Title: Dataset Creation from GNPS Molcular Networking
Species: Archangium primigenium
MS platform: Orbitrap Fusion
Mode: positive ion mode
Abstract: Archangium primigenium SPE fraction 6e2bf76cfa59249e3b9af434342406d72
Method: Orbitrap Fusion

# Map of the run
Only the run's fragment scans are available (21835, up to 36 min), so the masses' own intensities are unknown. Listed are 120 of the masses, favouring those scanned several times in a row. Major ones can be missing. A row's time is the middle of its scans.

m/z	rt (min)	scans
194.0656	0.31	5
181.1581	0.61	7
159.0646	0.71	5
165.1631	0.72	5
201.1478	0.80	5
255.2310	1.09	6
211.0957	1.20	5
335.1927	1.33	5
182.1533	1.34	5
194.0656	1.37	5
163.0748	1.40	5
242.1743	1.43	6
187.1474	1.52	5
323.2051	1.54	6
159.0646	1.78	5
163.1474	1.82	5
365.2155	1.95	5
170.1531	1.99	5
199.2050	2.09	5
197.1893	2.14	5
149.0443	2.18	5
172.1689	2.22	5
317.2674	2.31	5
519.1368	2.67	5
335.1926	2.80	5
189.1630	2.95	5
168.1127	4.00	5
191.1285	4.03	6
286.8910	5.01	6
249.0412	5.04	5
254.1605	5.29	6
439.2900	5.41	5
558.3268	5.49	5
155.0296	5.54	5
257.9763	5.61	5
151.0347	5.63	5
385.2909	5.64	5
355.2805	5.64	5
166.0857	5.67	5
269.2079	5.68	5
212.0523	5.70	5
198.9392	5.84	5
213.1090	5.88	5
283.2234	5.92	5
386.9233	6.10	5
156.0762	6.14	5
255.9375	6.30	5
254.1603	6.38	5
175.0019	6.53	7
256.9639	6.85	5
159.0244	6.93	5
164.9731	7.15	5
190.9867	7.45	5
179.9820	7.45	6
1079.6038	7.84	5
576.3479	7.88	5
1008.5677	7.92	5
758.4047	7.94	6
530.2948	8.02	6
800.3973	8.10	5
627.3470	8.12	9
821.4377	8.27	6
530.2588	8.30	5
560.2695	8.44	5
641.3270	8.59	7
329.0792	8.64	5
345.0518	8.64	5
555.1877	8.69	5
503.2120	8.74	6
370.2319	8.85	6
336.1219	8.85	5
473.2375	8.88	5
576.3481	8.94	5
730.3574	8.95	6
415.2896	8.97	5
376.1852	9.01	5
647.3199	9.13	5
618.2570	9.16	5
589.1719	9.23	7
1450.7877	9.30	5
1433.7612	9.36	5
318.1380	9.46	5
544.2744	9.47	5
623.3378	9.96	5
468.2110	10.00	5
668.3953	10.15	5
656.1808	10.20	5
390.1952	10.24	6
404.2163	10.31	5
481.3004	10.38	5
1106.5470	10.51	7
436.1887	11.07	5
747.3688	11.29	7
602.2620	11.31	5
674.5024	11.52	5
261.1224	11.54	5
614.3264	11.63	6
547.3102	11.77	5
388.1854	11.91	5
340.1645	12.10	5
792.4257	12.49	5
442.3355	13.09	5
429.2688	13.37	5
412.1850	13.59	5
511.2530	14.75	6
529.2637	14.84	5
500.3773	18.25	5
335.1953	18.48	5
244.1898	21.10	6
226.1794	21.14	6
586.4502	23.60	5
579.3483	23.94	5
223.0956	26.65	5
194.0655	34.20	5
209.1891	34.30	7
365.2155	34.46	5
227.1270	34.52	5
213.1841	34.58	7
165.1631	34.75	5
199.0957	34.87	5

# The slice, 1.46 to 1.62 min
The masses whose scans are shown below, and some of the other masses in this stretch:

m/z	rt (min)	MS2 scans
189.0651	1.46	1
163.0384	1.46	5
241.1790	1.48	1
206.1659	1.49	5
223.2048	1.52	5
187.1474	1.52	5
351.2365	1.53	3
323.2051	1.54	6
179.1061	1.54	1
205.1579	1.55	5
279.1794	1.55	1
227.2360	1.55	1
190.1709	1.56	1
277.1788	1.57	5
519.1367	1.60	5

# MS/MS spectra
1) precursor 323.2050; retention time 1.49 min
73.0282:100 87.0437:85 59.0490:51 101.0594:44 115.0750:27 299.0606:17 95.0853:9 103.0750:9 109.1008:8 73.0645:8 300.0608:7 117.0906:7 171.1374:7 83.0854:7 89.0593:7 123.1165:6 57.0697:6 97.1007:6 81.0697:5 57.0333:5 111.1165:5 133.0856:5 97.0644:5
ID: Likely formula C15H30O7 ([M+H]+, ion C15H31O7+).
Annotated peaks:
  57.0333 C3H5O+
  57.0697 C4H9+
  59.0490 C3H7O+
  73.0282 C3H5O2+
  73.0645 C4H9O+
  81.0697 C6H9+
  83.0854 C6H11+
  87.0437 C4H7O2+
  89.0593 C4H9O2+
  95.0853 C7H11+
  97.0644 C6H9O+
  97.1007 C7H13+
  101.0594 C5H9O2+
  103.0750 C5H11O2+
  109.1008 C8H13+
  111.1165 C8H15+
  115.0750 C6H11O2+
  117.0906 C6H13O2+
  123.1165 C9H15+
  133.0856 C6H13O3+ (C9H18O4 lost)
  171.1374 C10H19O2+ (C5H12O5 lost)

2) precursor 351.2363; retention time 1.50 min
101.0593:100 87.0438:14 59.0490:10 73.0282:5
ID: Likely formula C17H34O7 ([M+H]+, ion C17H35O7+).
Annotated peaks:
  59.0490 C3H7O+
  73.0282 C3H5O2+
  87.0438 C4H7O2+
  101.0593 C5H9O2+

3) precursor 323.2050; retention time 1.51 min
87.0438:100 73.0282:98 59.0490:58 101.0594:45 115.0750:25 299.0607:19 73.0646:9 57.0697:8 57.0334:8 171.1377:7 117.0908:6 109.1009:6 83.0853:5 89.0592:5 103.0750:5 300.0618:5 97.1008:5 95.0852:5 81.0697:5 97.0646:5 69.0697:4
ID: Likely formula C15H30O7 ([M+H]+, ion C15H31O7+).
Annotated peaks:
  57.0334 C3H5O+
  57.0697 C4H9+
  59.0490 C3H7O+
  69.0697 C5H9+
  73.0282 C3H5O2+
  73.0646 C4H9O+
  81.0697 C6H9+
  83.0853 C6H11+
  87.0438 C4H7O2+
  89.0592 C4H9O2+
  95.0852 C7H11+
  97.0646 C6H9O+
  97.1008 C7H13+
  101.0594 C5H9O2+
  103.0750 C5H11O2+
  109.1009 C8H13+
  115.0750 C6H11O2+
  117.0908 C6H13O2+
  171.1377 C10H19O2+ (C5H12O5 lost)

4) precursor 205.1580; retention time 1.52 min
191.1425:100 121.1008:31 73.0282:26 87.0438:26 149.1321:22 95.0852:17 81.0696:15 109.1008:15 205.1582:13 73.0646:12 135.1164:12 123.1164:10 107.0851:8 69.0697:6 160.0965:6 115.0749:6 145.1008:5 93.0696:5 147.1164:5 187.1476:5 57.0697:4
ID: The ion is C14H21O+.
Annotated peaks:
  57.0697 C4H9+ (C10H12O lost)
  69.0697 C5H9+ (C9H12O lost)
  73.0646 C4H9O+ (C10H12 lost)
  81.0696 C6H9+ (C8H12O lost)
  93.0696 C7H9+ (C7H12O lost)
  95.0852 C7H11+ (C7H10O lost)
  107.0851 C8H11+ (C6H10O lost)
  109.1008 C8H13+ (C6H8O lost)
  121.1008 C9H13+ (C5H8O lost)
  123.1164 C9H15+ (C5H6O lost)
  135.1164 C10H15+ (C4H6O lost)
  145.1008 C11H13+ (C3H8O lost)
  147.1164 C11H15+ (C3H6O lost)
  149.1321 C11H17+ (C3H4O lost)
  187.1476 C14H19+ (H2O lost)
  191.1425 C13H19O+ (CH2 lost)
  205.1582 C14H21O+ precursor

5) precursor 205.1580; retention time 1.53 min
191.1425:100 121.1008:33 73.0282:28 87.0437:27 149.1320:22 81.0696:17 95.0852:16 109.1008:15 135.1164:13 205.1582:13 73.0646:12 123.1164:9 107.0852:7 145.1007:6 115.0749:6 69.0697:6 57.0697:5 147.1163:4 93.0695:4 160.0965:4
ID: The ion is C14H21O+.
Annotated peaks:
  57.0697 C4H9+ (C10H12O lost)
  69.0697 C5H9+ (C9H12O lost)
  73.0646 C4H9O+ (C10H12 lost)
  81.0696 C6H9+ (C8H12O lost)
  93.0695 C7H9+ (C7H12O lost)
  95.0852 C7H11+ (C7H10O lost)
  107.0852 C8H11+ (C6H10O lost)
  109.1008 C8H13+ (C6H8O lost)
  121.1008 C9H13+ (C5H8O lost)
  123.1164 C9H15+ (C5H6O lost)
  135.1164 C10H15+ (C4H6O lost)
  145.1007 C11H13+ (C3H8O lost)
  147.1163 C11H15+ (C3H6O lost)
  149.1320 C11H17+ (C3H4O lost)
  191.1425 C13H19O+ (CH2 lost)
  205.1582 C14H21O+ precursor

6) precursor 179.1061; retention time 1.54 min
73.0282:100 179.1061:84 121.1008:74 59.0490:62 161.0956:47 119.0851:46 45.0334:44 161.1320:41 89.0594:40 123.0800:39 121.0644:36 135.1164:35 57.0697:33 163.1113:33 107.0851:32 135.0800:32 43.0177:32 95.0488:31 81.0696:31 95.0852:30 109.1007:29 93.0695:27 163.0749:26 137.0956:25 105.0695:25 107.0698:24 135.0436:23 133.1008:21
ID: The ion is C11H15O2+.
Annotated peaks:
  43.0177 C2H3O+ (C9H12O lost)
  45.0334 C2H5O+ (C9H10O lost)
  57.0697 C4H9+ (C7H6O2 lost)
  59.0490 C3H7O+ (C8H8O lost)
  73.0282 C3H5O2+ (C8H10 lost)
  81.0696 C6H9+ (C5H6O2 lost)
  93.0695 C7H9+ (C4H6O2 lost)
  95.0488 C6H7O+ (C5H8O lost)
  95.0852 C7H11+ (C4H4O2 lost)
  105.0695 C8H9+ (C3H6O2 lost)
  107.0851 C8H11+ (C3H4O2 lost)
  109.1007 C8H13+ (C3H2O2 lost)
  119.0851 C9H11+ (C2H4O2 lost)
  121.0644 C8H9O+ (C3H6O lost)
  121.1008 C9H13+ (C2H2O2 lost)
  123.0800 C8H11O+ (C3H4O lost)
  133.1008 C10H13+ (CH2O2 lost)
  135.0436 C8H7O2+ (C3H8 lost)
  135.0800 C9H11O+ (C2H4O lost)
  135.1164 C10H15+ (CO2 lost)
  137.0956 C9H13O+ (C2H2O lost)
  161.0956 C11H13O+ (H2O lost)
  163.0749 C10H11O2+ (CH4 lost)
  179.1061 C11H15O2+ precursor

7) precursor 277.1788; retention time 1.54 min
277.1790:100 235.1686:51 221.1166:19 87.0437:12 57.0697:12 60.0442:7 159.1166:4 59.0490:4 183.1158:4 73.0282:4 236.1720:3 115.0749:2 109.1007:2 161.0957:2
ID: The ion is C17H25O3+.
Annotated peaks:
  57.0697 C4H9+
  59.0490 C3H7O+
  73.0282 C3H5O2+
  87.0437 C4H7O2+ (C13H18O lost)
  109.1007 C8H13+ (C9H12O3 lost)
  115.0749 C6H11O2+ (C11H14O lost)
  159.1166 C12H15+ (C5H10O3 lost)
  161.0957 C11H13O+ (C6H12O2 lost)
  183.1158 C14H15+
  221.1166 C13H17O3+ (C4H8 lost)
  235.1686 C15H23O2+ (C2H2O lost)
  277.1790 C17H25O3+ precursor

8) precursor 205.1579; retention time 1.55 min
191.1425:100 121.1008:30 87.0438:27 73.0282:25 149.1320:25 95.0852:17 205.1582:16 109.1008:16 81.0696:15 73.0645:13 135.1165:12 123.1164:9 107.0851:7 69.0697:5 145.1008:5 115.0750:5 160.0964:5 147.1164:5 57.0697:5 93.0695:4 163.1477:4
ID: The ion is C14H21O+.
Annotated peaks:
  57.0697 C4H9+ (C10H12O lost)
  69.0697 C5H9+ (C9H12O lost)
  73.0645 C4H9O+ (C10H12 lost)
  81.0696 C6H9+ (C8H12O lost)
  93.0695 C7H9+ (C7H12O lost)
  95.0852 C7H11+ (C7H10O lost)
  107.0851 C8H11+ (C6H10O lost)
  109.1008 C8H13+ (C6H8O lost)
  121.1008 C9H13+ (C5H8O lost)
  123.1164 C9H15+ (C5H6O lost)
  135.1165 C10H15+ (C4H6O lost)
  145.1008 C11H13+ (C3H8O lost)
  147.1164 C11H15+ (C3H6O lost)
  149.1320 C11H17+ (C3H4O lost)
  163.1477 C12H19+ (C2H2O lost)
  191.1425 C13H19O+ (CH2 lost)
  205.1582 C14H21O+ precursor

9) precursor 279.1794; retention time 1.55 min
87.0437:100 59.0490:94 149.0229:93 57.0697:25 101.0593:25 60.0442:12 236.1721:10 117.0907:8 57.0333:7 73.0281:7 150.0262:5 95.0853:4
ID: The ion is C13H27O6+.
Annotated peaks:
  57.0333 C3H5O+
  57.0697 C4H9+
  59.0490 C3H7O+
  73.0281 C3H5O2+
  87.0437 C4H7O2+ (C9H20O4 lost)
  95.0853 C7H11+
  101.0593 C5H9O2+ (C8H18O4 lost)
  117.0907 C6H13O2+ (C7H14O4 lost)

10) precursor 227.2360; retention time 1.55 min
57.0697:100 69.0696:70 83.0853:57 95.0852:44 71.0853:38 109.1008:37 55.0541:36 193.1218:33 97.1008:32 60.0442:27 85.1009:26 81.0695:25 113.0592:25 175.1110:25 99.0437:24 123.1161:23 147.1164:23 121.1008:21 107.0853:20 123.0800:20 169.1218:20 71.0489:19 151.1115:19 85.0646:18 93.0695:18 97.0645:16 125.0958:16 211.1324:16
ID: Likely formula C15H30O ([M+H]+, ion C15H31O+).
Annotated peaks:
  55.0541 C4H7+ (C11H24O lost)
  57.0697 C4H9+ (C11H22O lost)
  69.0696 C5H9+ (C10H22O lost)
  71.0489 C4H7O+ (C11H24 lost)
  71.0853 C5H11+ (C10H20O lost)
  81.0695 C6H9+
  83.0853 C6H11+ (C9H20O lost)
  85.0646 C5H9O+ (C10H22 lost)
  85.1009 C6H13+ (C9H18O lost)
  95.0852 C7H11+
  97.1008 C7H13+ (C8H18O lost)
  109.1008 C8H13+
  123.1161 C9H15+

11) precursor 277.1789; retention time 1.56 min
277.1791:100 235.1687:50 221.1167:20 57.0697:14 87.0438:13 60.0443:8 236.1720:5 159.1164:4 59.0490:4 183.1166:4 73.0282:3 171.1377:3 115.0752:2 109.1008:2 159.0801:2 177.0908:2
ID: The ion is C17H25O3+.
Annotated peaks:
  57.0697 C4H9+
  59.0490 C3H7O+
  73.0282 C3H5O2+
  87.0438 C4H7O2+ (C13H18O lost)
  109.1008 C8H13+ (C9H12O3 lost)
  115.0752 C6H11O2+ (C11H14O lost)
  159.0801 C11H11O+ (C6H14O2 lost)
  159.1164 C12H15+ (C5H10O3 lost)
  171.1377 C10H19O2+ (C7H6O lost)
  177.0908 C11H13O2+ (C6H12O lost)
  183.1166 C14H15+
  221.1167 C13H17O3+ (C4H8 lost)
  235.1687 C15H23O2+ (C2H2O lost)
  277.1791 C17H25O3+ precursor

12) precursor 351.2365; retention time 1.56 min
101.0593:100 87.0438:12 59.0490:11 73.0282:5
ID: Likely formula C17H34O7 ([M+H]+, ion C17H35O7+).
Annotated peaks:
  59.0490 C3H7O+
  73.0282 C3H5O2+
  87.0438 C4H7O2+
  101.0593 C5H9O2+

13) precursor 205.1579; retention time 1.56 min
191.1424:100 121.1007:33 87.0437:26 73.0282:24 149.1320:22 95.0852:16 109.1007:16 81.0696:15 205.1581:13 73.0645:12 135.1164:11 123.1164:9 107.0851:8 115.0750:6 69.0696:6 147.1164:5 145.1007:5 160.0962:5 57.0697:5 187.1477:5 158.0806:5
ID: The ion is C14H21O+.
Annotated peaks:
  57.0697 C4H9+ (C10H12O lost)
  69.0696 C5H9+ (C9H12O lost)
  73.0645 C4H9O+ (C10H12 lost)
  81.0696 C6H9+ (C8H12O lost)
  95.0852 C7H11+ (C7H10O lost)
  107.0851 C8H11+ (C6H10O lost)
  109.1007 C8H13+ (C6H8O lost)
  121.1007 C9H13+ (C5H8O lost)
  123.1164 C9H15+ (C5H6O lost)
  135.1164 C10H15+ (C4H6O lost)
  145.1007 C11H13+ (C3H8O lost)
  147.1164 C11H15+ (C3H6O lost)
  149.1320 C11H17+ (C3H4O lost)
  187.1477 C14H19+ (H2O lost)
  191.1424 C13H19O+ (CH2 lost)
  205.1581 C14H21O+ precursor

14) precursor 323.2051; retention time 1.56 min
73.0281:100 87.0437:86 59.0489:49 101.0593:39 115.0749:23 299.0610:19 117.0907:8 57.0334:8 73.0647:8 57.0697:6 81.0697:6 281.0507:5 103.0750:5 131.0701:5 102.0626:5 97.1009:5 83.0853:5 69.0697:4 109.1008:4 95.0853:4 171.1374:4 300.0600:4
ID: Likely formula C15H30O7 ([M+H]+, ion C15H31O7+).
Annotated peaks:
  57.0334 C3H5O+
  57.0697 C4H9+
  59.0489 C3H7O+
  69.0697 C5H9+
  73.0281 C3H5O2+
  73.0647 C4H9O+
  81.0697 C6H9+
  83.0853 C6H11+
  87.0437 C4H7O2+
  95.0853 C7H11+
  97.1009 C7H13+
  101.0593 C5H9O2+
  103.0750 C5H11O2+
  109.1008 C8H13+
  115.0749 C6H11O2+
  117.0907 C6H13O2+
  131.0701 C6H11O3+ (C9H20O4 lost)
  171.1374 C10H19O2+ (C5H12O5 lost)

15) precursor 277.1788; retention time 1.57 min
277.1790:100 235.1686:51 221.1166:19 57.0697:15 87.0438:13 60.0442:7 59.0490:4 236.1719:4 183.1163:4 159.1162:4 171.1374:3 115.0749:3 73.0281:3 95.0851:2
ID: The ion is C17H25O3+.
Annotated peaks:
  57.0697 C4H9+
  59.0490 C3H7O+
  73.0281 C3H5O2+
  87.0438 C4H7O2+ (C13H18O lost)
  95.0851 C7H11+ (C10H14O3 lost)
  115.0749 C6H11O2+ (C11H14O lost)
  159.1162 C12H15+ (C5H10O3 lost)
  171.1374 C10H19O2+ (C7H6O lost)
  183.1163 C14H15+
  221.1166 C13H17O3+ (C4H8 lost)
  235.1686 C15H23O2+ (C2H2O lost)
  277.1790 C17H25O3+ precursor

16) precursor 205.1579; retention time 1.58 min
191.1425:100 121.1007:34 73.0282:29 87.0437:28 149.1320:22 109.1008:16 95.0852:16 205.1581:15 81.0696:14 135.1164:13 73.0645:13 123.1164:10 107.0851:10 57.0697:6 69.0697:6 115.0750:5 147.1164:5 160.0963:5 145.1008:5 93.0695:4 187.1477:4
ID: The ion is C14H21O+.
Annotated peaks:
  57.0697 C4H9+ (C10H12O lost)
  69.0697 C5H9+ (C9H12O lost)
  73.0645 C4H9O+ (C10H12 lost)
  81.0696 C6H9+ (C8H12O lost)
  93.0695 C7H9+ (C7H12O lost)
  95.0852 C7H11+ (C7H10O lost)
  107.0851 C8H11+ (C6H10O lost)
  109.1008 C8H13+ (C6H8O lost)
  121.1007 C9H13+ (C5H8O lost)
  123.1164 C9H15+ (C5H6O lost)
  135.1164 C10H15+ (C4H6O lost)
  145.1008 C11H13+ (C3H8O lost)
  147.1164 C11H15+ (C3H6O lost)
  149.1320 C11H17+ (C3H4O lost)
  187.1477 C14H19+ (H2O lost)
  191.1425 C13H19O+ (CH2 lost)
  205.1581 C14H21O+ precursor

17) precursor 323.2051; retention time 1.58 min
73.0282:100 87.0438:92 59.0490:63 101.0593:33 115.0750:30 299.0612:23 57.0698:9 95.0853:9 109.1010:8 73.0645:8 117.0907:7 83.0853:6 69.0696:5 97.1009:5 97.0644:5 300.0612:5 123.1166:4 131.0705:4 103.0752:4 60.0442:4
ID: Likely formula C15H30O7 ([M+H]+, ion C15H31O7+).
Annotated peaks:
  57.0698 C4H9+
  59.0490 C3H7O+
  69.0696 C5H9+
  73.0282 C3H5O2+
  73.0645 C4H9O+
  83.0853 C6H11+
  87.0438 C4H7O2+
  95.0853 C7H11+
  97.0644 C6H9O+
  97.1009 C7H13+
  101.0593 C5H9O2+
  103.0752 C5H11O2+
  109.1010 C8H13+
  115.0750 C6H11O2+
  117.0907 C6H13O2+
  123.1166 C9H15+
  131.0705 C6H11O3+ (C9H20O4 lost)

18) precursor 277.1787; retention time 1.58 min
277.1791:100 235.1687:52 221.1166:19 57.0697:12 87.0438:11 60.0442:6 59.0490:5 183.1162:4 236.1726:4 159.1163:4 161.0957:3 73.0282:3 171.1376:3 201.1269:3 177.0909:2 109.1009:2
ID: The ion is C17H25O3+.
Annotated peaks:
  57.0697 C4H9+
  59.0490 C3H7O+
  73.0282 C3H5O2+
  87.0438 C4H7O2+ (C13H18O lost)
  109.1009 C8H13+ (C9H12O3 lost)
  159.1163 C12H15+ (C5H10O3 lost)
  161.0957 C11H13O+ (C6H12O2 lost)
  171.1376 C10H19O2+ (C7H6O lost)
  177.0909 C11H13O2+ (C6H12O lost)
  183.1162 C14H15+
  201.1269 C14H17O+ (C3H8O2 lost)
  221.1166 C13H17O3+ (C4H8 lost)
  235.1687 C15H23O2+ (C2H2O lost)
  277.1791 C17H25O3+ precursor

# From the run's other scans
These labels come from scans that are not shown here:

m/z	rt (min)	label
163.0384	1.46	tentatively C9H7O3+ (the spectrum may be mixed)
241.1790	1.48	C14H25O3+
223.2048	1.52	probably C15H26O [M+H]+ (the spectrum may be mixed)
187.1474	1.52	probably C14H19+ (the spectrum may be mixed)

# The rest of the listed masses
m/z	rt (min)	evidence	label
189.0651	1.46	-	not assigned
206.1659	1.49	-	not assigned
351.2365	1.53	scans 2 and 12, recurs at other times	probably C17H34O7 [M+H]+ (perhaps background, or a peak's tail)
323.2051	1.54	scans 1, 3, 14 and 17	probably C15H30O7 [M+H]+
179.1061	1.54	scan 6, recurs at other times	C11H15O2+ (perhaps background, or a peak's tail)
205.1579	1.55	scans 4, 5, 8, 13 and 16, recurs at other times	C14H21O+ (perhaps background, or a peak's tail)
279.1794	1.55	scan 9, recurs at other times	C13H27O6+ (perhaps background, or a peak's tail)
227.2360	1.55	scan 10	probably C15H30O [M+H]+
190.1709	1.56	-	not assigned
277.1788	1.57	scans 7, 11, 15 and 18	C17H25O3+
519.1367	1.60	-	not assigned